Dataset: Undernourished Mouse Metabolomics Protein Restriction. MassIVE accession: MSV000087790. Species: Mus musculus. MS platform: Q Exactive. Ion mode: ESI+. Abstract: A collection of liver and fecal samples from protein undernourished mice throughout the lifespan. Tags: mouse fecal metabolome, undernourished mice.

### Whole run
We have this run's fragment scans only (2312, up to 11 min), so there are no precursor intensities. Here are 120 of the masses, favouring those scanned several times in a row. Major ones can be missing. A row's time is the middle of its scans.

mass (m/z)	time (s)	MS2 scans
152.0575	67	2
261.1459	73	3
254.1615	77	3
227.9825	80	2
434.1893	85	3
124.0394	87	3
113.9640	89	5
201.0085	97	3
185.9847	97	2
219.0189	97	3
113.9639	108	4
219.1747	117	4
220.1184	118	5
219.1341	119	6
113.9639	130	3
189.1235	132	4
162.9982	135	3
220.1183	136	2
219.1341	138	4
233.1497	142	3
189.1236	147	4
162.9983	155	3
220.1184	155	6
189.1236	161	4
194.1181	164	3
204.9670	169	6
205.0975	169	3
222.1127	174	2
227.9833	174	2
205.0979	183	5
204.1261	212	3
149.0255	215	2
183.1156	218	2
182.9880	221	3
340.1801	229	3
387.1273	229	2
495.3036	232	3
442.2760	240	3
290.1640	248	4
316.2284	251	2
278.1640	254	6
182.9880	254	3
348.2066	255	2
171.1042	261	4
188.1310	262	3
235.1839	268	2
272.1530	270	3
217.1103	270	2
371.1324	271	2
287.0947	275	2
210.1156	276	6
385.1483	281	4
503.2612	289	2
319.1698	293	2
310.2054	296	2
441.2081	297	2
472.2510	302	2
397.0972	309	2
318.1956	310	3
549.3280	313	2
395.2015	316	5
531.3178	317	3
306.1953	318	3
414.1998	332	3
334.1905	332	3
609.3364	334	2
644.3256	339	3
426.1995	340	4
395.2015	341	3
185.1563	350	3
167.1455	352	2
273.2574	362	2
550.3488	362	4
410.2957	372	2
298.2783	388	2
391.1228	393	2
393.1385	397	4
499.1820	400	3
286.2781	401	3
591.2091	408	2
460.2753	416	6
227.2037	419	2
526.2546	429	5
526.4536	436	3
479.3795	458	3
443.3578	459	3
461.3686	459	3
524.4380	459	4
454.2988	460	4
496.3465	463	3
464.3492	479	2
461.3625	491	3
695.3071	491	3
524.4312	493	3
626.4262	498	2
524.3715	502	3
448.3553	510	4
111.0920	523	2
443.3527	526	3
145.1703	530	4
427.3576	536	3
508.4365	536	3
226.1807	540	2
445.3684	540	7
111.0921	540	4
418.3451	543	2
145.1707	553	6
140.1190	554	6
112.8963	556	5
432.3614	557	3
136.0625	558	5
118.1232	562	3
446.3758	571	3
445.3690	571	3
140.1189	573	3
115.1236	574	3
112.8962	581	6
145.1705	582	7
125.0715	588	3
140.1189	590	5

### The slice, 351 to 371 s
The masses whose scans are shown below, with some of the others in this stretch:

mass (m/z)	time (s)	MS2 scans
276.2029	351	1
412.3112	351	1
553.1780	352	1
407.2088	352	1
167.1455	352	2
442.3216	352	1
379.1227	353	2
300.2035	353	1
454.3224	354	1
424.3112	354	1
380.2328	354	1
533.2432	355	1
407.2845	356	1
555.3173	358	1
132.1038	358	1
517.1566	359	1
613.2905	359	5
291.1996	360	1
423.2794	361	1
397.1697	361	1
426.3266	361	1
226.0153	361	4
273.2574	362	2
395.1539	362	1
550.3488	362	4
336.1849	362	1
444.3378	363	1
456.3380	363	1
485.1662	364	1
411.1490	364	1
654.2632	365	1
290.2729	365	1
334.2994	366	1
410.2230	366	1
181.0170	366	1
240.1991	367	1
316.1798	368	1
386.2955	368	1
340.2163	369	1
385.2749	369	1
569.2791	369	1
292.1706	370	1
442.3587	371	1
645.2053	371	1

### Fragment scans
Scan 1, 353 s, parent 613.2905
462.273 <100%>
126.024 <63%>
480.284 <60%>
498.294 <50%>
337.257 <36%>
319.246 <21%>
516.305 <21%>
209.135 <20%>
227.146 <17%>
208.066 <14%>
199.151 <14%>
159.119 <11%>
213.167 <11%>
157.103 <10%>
[M+NH4]+ of C26H45NO10S2; a weak lead is 3-Sulfocholyltaurine, CC(CCC(=O)NCCS(=O)(=O)O)C1CCC2C3C(O)CC4CC(OS(=O)(=O)O)CCC4(C)C3CC(O)C12C or something close to it. Likely class: Steroids and steroid derivatives.
Assigned peaks:
  126.024: C2H8NO3S+
  157.103: C9H17S+
  199.151: C12H23S+
  227.146: C13H23OS+
  498.294: C23H48NO6S2+ (C3HNO4 lost)
Chance of each structure for C26H45NO10S2 [M+NH4]+:
  26% 3-Sulfocholyltaurine, CC(CCC(=O)NCCS(=O)(=O)O)C1CCC2C3C(O)CC4CC(OS(=O)(=O)O)CCC4(C)C3CC(O)C12C
  16% CC(CCC(=O)NCCS(=O)(=O)O)C1CCC2C3C(OS(=O)(=O)O)CC4CC(O)CCC4(C)C3CC(O)C12C
  58% none of these

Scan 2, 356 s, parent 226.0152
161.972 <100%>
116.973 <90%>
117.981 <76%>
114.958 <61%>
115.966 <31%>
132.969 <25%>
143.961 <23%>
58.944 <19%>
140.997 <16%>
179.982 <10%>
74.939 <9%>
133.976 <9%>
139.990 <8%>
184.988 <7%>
Reads as inorganic or metal-containing ion.

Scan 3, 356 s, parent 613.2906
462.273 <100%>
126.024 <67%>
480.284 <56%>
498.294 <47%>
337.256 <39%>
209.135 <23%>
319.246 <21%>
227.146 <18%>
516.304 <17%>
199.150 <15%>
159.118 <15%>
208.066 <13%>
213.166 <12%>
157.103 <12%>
[M+NH4]+ of C26H45NO10S2; a weak lead is 3-Sulfocholyltaurine, CC(CCC(=O)NCCS(=O)(=O)O)C1CCC2C3C(O)CC4CC(OS(=O)(=O)O)CCC4(C)C3CC(O)C12C or something close to it. Likely class: Steroids and steroid derivatives.
Assigned peaks:
  126.024: C2H8NO3S+
  498.294: C23H48NO6S2+ (C3HNO4 lost)
Chance of each structure for C26H45NO10S2 [M+NH4]+:
  26% 3-Sulfocholyltaurine, CC(CCC(=O)NCCS(=O)(=O)O)C1CCC2C3C(O)CC4CC(OS(=O)(=O)O)CCC4(C)C3CC(O)C12C
  16% CC(CCC(=O)NCCS(=O)(=O)O)C1CCC2C3C(OS(=O)(=O)O)CC4CC(O)CCC4(C)C3CC(O)C12C
  58% none of these

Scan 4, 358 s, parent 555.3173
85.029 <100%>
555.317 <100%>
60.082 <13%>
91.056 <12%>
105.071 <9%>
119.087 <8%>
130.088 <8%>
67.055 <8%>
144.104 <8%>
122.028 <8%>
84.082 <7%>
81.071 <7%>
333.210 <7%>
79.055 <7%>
By mass alone: 144.104 C7H14NO2+, 85.029 C4H5O2+, 84.082 C5H10N+, 81.071 C6H9+, 79.055 C6H7+, 67.055 C5H7+, 60.082 C3H10N+. Commonly read as 85.029 (the acylcarnitine marker), though other structures fit. Formula: undetermined. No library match.

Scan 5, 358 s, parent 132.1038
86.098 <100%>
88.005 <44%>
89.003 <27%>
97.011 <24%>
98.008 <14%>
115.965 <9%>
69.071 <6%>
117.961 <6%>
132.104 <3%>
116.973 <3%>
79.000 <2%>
Best ion formula, uncertain: C6H14NO2+. A better scan would help confirm this. Some main peaks are unassigned, so the spectrum may be mixed.

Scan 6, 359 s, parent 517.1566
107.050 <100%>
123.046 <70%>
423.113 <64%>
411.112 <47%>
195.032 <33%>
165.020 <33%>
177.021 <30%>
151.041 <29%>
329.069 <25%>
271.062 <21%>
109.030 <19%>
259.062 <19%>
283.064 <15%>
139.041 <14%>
C29H25O9+; most likely C29H24O9 as [M+H]+. No structure assigned.
Assigned peaks:
  107.050: C7H7O+
  109.030: C6H5O2+
  123.046: C7H7O2+
  139.041: C7H7O3+
  151.041: C8H7O3+
  165.020: C8H5O4+
  259.062: C14H11O5+
  271.062: C15H11O5+
  283.064: C16H11O5+
  329.069: C17H13O7+ (C12H12O2 lost)
  411.112: C22H19O8+ (C7H6O lost)
  423.113: C23H19O8+ (C6H6O lost)
Chance of each structure for C29H24O9 [M+H]+:
  47% O=C1c2c(O)c(Cc3ccc(O)cc3)c(O)c(Cc3ccc(O)cc3)c2OC(c2ccc(O)c(O)c2)C1O
  53% none of these

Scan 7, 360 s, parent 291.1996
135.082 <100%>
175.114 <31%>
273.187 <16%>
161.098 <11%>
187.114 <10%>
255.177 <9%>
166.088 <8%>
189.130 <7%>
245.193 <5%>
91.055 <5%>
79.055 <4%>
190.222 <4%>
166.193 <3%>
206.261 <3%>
Best ion formula, uncertain: C18H27O3+. A better scan would help confirm this.
Assigned peaks:
  79.055: C6H7+
  91.055: C7H7+
  135.082: C9H11O+ (C9H16O2 lost)
  161.098: C11H13O+ (C7H14O2 lost)
  187.114: C13H15O+ (C5H12O2 lost)
  189.130: C13H17O+ (C5H10O2 lost)
  255.177: C18H23O+ (2 H2O lost)
  273.187: C18H25O2+ (H2O lost)

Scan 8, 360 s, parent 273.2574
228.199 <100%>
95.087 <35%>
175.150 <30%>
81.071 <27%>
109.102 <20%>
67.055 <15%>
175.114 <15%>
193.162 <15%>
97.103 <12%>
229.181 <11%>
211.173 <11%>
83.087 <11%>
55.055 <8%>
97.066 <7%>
Best ion formula, uncertain: C15H33N2O2+. A better scan would help confirm this.
Assigned peaks:
  55.055: C4H7+
  67.055: C5H7+
  81.071: C6H9+
  83.087: C6H11+ (C9H22N2O2 lost)
  95.087: C7H11+
  97.066: C6H9O+
  97.103: C7H13+ (C8H20N2O2 lost)
  109.102: C8H13+
  228.199: C13H26NO2+ (C2H7N lost)

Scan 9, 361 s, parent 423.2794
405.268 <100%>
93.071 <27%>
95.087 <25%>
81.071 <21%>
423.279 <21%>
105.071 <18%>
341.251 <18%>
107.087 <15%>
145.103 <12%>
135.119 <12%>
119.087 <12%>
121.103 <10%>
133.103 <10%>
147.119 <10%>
Best ion formula, uncertain: C24H39O6+. Another ion of the same compound would help confirm this.
Assigned peaks:
  81.071: C6H9+
  93.071: C7H9+
  95.087: C7H11+
  105.071: C8H9+
  107.087: C8H11+
  119.087: C9H11+
  121.103: C9H13+
  133.103: C10H13+
  135.119: C10H15+
  145.103: C11H13+
  147.119: C11H15+
  341.251: C23H33O2+
  405.268: C24H37O5+ (H2O lost)
  423.279: C24H39O6+ precursor

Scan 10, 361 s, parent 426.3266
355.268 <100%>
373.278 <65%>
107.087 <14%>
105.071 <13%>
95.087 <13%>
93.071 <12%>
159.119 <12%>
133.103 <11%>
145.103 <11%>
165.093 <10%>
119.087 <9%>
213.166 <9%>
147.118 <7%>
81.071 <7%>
[M+NH4]+ of C24H40O5; best candidate, uncertain: cholic acid, CC(CCC(=O)O)C1CCC2C3C(O)CC4CC(O)CCC4(C)C3CC(O)C12C. Likely class: Steroids and steroid derivatives.
Assigned peaks:
  81.071: C6H9+
  93.071: C7H9+
  95.087: C7H11+
  105.071: C8H9+
  107.087: C8H11+
  119.087: C9H11+
  133.103: C10H13+
  145.103: C11H13+
  147.118: C11H15+
  159.119: C12H15+
  165.093: C10H13O2+
  213.166: C16H21+
  355.268: C24H35O2+
  373.278: C24H37O3+ (2 H2O + NH3 lost)
Chance of each structure for C24H40O5 [M+NH4]+:
  55% cholic acid, CC(CCC(=O)O)C1CCC2C3C(O)CC4CC(O)CCC4(C)C3CC(O)C12C
  7% Muricholic acid, CC(CCC(=O)O)C1CCC2C3C(O)C(O)C4CC(O)CCC4(C)C3CCC12C
  38% none of these

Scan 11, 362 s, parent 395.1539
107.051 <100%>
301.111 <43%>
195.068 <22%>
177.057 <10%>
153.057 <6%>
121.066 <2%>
Best ion formula, uncertain: C23H23O6+. A better scan would help confirm this.
Assigned peaks:
  107.051: C7H7O+
  153.057: C8H9O3+
  177.057: C10H9O3+
  195.068: C10H11O4+
  301.111: C17H17O5+ (C6H6O lost)
Chance of each structure for C23H22O6 [M+H]+:
  32% COc1cc(O)c(Cc2ccccc2O)c(O)c1C(=O)CCc1ccc(O)cc1
  68% none of these

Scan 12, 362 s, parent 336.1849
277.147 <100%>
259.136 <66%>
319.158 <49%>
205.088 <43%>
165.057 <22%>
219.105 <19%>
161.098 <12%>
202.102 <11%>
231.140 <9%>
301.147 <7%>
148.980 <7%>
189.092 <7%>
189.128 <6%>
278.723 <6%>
Mass differences fit NH3 to 319.158. Tentative formulas, best first: C15H30NO5S+ 0.85. Under C15H30NO5S+: fragments: 319.158 C15H27O5S+, 301.147 C15H25O4S+, 277.147 C13H25O4S+, 259.136 C13H23O3S+, 219.105 C10H19O3S+, 205.088 C9H17O3S+, 189.128 C13H17O+, 165.057 C6H13O3S+. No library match.

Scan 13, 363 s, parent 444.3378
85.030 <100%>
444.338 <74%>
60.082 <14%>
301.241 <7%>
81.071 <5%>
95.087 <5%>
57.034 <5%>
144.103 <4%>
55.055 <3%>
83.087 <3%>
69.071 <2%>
Best ion formula, uncertain: C24H46NO6+. Another ion of the same compound would help confirm this.
Assigned peaks:
  57.034: C3H5O+
  60.082: C3H10N+
  81.071: C6H9+
  85.030: C4H5O2+
  95.087: C7H11+
  301.241: C17H33O4+ (C7H13NO2 lost)
  444.338: C24H46NO6+ precursor

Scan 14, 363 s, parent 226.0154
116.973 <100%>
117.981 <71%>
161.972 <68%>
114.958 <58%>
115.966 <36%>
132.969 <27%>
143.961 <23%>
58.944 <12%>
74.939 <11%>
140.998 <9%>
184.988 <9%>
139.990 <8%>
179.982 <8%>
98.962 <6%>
Reads as inorganic or metal-containing ion.

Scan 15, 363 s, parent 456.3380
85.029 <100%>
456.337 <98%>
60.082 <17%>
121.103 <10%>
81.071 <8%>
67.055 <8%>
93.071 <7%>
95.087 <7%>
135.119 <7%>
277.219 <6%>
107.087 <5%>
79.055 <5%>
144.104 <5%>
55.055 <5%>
C25H46NO6+; most likely C25H45NO6 as [M+H]+. No structure assigned. A better scan would help confirm this.
Assigned peaks:
  55.055: C4H7+
  60.082: C3H10N+
  67.055: C5H7+
  79.055: C6H7+
  81.071: C6H9+
  85.029: C4H5O2+
  93.071: C7H9+
  95.087: C7H11+
  107.087: C8H11+
  121.103: C9H13+
  135.119: C10H15+
  144.104: C7H14NO2+
  277.219: C18H29O2+ (C7H17NO4 lost)
  456.337: C25H46NO6+ precursor

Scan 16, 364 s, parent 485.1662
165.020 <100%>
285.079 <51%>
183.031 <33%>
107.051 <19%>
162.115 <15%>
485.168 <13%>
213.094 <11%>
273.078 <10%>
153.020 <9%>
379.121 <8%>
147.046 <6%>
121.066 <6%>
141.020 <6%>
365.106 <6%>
Best ion formula, uncertain: C29H25O7+.
Assigned peaks:
  107.051: C7H7O+
  121.066: C8H9O+
  141.020: C6H5O4+
  147.046: C9H7O2+
  153.020: C7H5O4+
  165.020: C8H5O4+
  183.031: C8H7O5+
  213.094: C14H13O2+
  273.078: C15H13O5+
  285.079: C16H13O5+
  365.106: C21H17O6+ (C8H8O lost)
  379.121: C22H19O6+ (C7H6O lost)

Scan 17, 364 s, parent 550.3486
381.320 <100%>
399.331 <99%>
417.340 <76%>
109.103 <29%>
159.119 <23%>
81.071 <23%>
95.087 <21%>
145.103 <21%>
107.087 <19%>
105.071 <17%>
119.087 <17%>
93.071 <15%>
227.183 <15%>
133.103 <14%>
[M+NH4]+ of C27H48O8S: 5b-Cyprinol sulfate, CC(CCCC(CO)COS(=O)(=O)O)C1CCC2C3C(O)CC4CC(O)CCC4(C)C3CC(O)C12C, or an isomer much like it. Likely class: Steroids and steroid derivatives.
Assigned peaks:
  81.071: C6H9+
  93.071: C7H9+
  95.087: C7H11+
  107.087: C8H11+
  109.103: C8H13+
  133.103: C10H13+
  159.119: C9H19S+
  227.183: C14H27S+
  381.320: C24H45OS+ (C3H7NO7 lost)
  399.331: C24H47O2S+ (C3H5NO6 lost)
  417.340: C24H49O3S+ (C3H3NO5 lost)
Chance of each structure for C27H48O8S [M+NH4]+:
  36% 5b-Cyprinol sulfate, CC(CCCC(CO)COS(=O)(=O)O)C1CCC2C3C(O)CC4CC(O)CCC4(C)C3CC(O)C12C
  8% CC(CCCC(C)(O)COS(=O)(=O)O)C1CCC2C3C(O)CC4CC(O)CCC4(C)C3CC(O)C12C
  4% CC(COS(=O)(=O)O)C(O)CCC(C)C1CCC2C3C(O)CC4CC(O)CCC4(C)C3CC(O)C12C
  52% none of these

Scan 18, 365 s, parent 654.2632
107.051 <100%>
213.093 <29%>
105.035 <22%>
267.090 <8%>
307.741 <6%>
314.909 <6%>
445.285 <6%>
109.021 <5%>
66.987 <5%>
Tentative formulas, best first: C28H48NO12S2+ 0.16. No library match.

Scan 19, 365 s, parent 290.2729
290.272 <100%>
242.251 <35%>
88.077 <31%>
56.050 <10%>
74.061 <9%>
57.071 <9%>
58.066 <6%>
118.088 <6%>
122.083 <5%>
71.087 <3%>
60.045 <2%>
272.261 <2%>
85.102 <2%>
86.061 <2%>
C16H36NO3+; most likely C16H35NO3 as [M+H]+. No structure assigned. Likely class: Organonitrogen compounds. A better scan would help confirm this.
Assigned peaks:
  56.050: C3H6N+
  57.071: C4H9+
  58.066: C3H8N+
  60.045: C2H6NO+
  71.087: C5H11+
  74.061: C3H8NO+
  85.102: C6H13+
  86.061: C4H8NO+
  88.077: C4H10NO+
  118.088: C5H12NO2+ (C11H24O lost)
  122.083: C4H12NO3+ (C12H24 lost)
  242.251: C15H32NO+ (CH4O2 lost)
  272.261: C16H34NO2+ (H2O lost)
  290.272: C16H36NO3+ precursor
Chance of each structure for C16H35NO3 [M+H]+:
  44% N,N-bis(2-hydroxyethyl)dodecan-1-amine oxide, CCCCCCCCCCCC[N+]([O-])(CCO)CCO
  56% none of these

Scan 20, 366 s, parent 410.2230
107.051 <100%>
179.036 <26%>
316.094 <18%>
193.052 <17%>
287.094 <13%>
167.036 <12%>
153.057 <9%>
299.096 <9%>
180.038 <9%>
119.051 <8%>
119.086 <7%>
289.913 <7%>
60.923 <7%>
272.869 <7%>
Formula: undetermined. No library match.

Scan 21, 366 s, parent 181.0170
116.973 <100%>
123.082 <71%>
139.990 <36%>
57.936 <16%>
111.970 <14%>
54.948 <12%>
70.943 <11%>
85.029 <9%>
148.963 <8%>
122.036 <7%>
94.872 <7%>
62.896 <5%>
Reads as inorganic or metal-containing ion.

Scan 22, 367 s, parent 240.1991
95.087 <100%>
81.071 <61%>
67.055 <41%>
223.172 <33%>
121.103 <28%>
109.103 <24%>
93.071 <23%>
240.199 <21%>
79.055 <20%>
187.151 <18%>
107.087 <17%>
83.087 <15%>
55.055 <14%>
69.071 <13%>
The ion is C14H26NO2+. A better scan would help confirm this.
Assigned peaks:
  55.055: C4H7+ (C10H19NO2 lost)
  67.055: C5H7+ (C9H19NO2 lost)
  69.071: C5H9+ (C9H17NO2 lost)
  79.055: C6H7+ (C8H19NO2 lost)
  81.071: C6H9+ (C8H17NO2 lost)
  83.087: C6H11+ (C8H15NO2 lost)
  93.071: C7H9+ (C7H17NO2 lost)
  95.087: C7H11+ (C7H15NO2 lost)
  107.087: C8H11+ (C6H15NO2 lost)
  109.103: C8H13+ (C6H13NO2 lost)
  121.103: C9H13+ (C5H13NO2 lost)
  223.172: C14H23O2+ (NH3 lost)
  240.199: C14H26NO2+ precursor

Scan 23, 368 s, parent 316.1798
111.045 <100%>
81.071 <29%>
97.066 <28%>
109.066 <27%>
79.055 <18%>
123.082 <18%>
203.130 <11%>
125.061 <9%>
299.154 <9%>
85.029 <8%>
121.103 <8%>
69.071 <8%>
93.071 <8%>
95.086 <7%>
C15H26NO6+; most likely C15H22O6 as [M+NH4]+. No structure assigned. A better scan would help confirm this.
Assigned peaks:
  69.071: C5H9+
  79.055: C6H7+
  81.071: C6H9+
  85.029: C4H5O2+
  93.071: C7H9+
  95.086: C7H11+
  97.066: C6H9O+
  109.066: C7H9O+
  111.045: C6H7O2+
  121.103: C9H13+ (C6H13NO6 lost)
  123.082: C8H11O+ (C7H15NO5 lost)
  125.061: C7H9O2+ (C8H17NO4 lost)

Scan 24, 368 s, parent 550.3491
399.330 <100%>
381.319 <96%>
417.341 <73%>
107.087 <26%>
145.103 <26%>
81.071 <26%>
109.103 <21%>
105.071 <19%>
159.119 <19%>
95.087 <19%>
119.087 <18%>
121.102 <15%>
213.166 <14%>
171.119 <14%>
[M+NH4]+ of C27H48O8S: 5b-Cyprinol sulfate, CC(CCCC(CO)COS(=O)(=O)O)C1CCC2C3C(O)CC4CC(O)CCC4(C)C3CC(O)C12C, or an isomer much like it. Likely class: Steroids and steroid derivatives.
Assigned peaks:
  81.071: C6H9+
  95.087: C7H11+
  105.071: C8H9+
  107.087: C8H11+
  109.103: C8H13+
  119.087: C9H11+
  121.102: C9H13+
  145.103: C8H17S+
  381.319: C24H45OS+ (C3H7NO7 lost)
  399.330: C24H47O2S+ (C3H5NO6 lost)
  417.341: C24H49O3S+ (C3H3NO5 lost)
Chance of each structure for C27H48O8S [M+NH4]+:
  36% 5b-Cyprinol sulfate, CC(CCCC(CO)COS(=O)(=O)O)C1CCC2C3C(O)CC4CC(O)CCC4(C)C3CC(O)C12C
  8% CC(CCCC(C)(O)COS(=O)(=O)O)C1CCC2C3C(O)CC4CC(O)CCC4(C)C3CC(O)C12C
  4% CC(COS(=O)(=O)O)C(O)CCC(C)C1CCC2C3C(O)CC4CC(O)CCC4(C)C3CC(O)C12C
  52% none of these

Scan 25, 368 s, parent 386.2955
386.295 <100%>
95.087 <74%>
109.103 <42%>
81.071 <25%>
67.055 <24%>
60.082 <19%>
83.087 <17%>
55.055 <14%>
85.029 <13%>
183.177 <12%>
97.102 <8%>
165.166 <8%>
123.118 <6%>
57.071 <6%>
Best ion formula, uncertain: C21H40NO5+. A better scan would help confirm this.
Assigned peaks:
  55.055: C4H7+
  57.071: C4H9+
  60.082: C3H10N+
  67.055: C5H7+
  81.071: C6H9+
  83.087: C6H11+
  85.029: C4H5O2+
  95.087: C7H11+
  97.102: C7H13+
  109.103: C8H13+
  123.118: C9H15+
  386.295: C21H40NO5+ precursor

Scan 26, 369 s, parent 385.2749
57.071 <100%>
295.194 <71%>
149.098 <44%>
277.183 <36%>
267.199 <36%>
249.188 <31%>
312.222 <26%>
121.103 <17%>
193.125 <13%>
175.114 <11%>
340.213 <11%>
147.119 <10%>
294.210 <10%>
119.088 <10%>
Mass differences fit C2H7N to 340.213. By mass alone: 121.103 C9H13+, 57.071 C4H9+. Formula: undetermined. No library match.

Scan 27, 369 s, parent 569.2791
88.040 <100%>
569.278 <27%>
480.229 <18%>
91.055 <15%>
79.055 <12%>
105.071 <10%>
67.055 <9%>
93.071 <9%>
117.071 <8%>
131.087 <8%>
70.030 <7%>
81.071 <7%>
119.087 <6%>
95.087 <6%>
C28H45N2O6S2+; most likely C28H44N2O6S2 as [M+H]+. No structure assigned.
Assigned peaks:
  67.055: C5H7+
  70.030: C3H4NO+
  79.055: C6H7+
  81.071: C6H9+
  88.040: C3H6NO2+
  91.055: C7H7+
  93.071: C7H9+
  95.087: C7H11+
  105.071: C8H9+
  117.071: C9H9+
  569.278: C28H45N2O6S2+ precursor

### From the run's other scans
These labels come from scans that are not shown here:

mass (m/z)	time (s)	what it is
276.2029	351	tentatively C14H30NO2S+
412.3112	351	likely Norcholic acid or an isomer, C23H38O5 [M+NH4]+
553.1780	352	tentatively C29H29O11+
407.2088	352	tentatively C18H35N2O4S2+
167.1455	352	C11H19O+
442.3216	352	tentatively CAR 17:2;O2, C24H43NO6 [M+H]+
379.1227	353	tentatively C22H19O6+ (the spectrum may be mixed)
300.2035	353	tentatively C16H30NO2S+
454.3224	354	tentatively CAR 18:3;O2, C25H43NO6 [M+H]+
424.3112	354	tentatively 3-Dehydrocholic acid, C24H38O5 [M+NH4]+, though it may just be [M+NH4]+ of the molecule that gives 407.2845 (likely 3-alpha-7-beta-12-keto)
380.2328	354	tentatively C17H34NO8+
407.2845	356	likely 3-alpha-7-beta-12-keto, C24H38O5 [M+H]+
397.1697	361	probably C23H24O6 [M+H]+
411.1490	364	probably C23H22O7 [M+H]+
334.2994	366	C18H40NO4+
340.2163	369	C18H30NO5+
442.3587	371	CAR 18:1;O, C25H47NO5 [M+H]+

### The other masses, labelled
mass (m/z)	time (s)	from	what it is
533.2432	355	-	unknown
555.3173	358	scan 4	unknown
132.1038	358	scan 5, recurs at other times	tentatively C6H14NO2+ (the spectrum may be mixed) (perhaps background, or a peak's tail)
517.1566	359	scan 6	probably C29H24O9 [M+H]+
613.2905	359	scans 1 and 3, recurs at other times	tentatively 3-Sulfocholyltaurine or an isomer, C26H45NO10S2 [M+NH4]+ (perhaps background, or a peak's tail)
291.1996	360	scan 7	tentatively C18H27O3+
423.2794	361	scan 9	tentatively C24H39O6+
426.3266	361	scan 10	tentatively cholic acid, C24H40O5 [M+NH4]+
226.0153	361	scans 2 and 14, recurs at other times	probably an inorganic or metal-containing ion (perhaps background, or a peak's tail)
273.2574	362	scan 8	tentatively C15H33N2O2+
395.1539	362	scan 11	tentatively C23H23O6+
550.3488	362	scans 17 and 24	5b-Cyprinol sulfate or an isomer, C27H48O8S [M+NH4]+
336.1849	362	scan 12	unknown
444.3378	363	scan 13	tentatively C24H46NO6+
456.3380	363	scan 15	probably C25H45NO6 [M+H]+
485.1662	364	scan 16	tentatively C29H25O7+
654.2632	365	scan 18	unknown
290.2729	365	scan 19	probably C16H35NO3 [M+H]+
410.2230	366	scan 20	unknown
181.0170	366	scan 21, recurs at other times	probably an inorganic or metal-containing ion (perhaps background, or a peak's tail)
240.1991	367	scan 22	probably C14H26NO2+
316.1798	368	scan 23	probably C15H22O6 [M+NH4]+
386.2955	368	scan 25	tentatively C21H40NO5+
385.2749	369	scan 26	unknown
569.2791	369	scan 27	probably C28H44N2O6S2 [M+H]+
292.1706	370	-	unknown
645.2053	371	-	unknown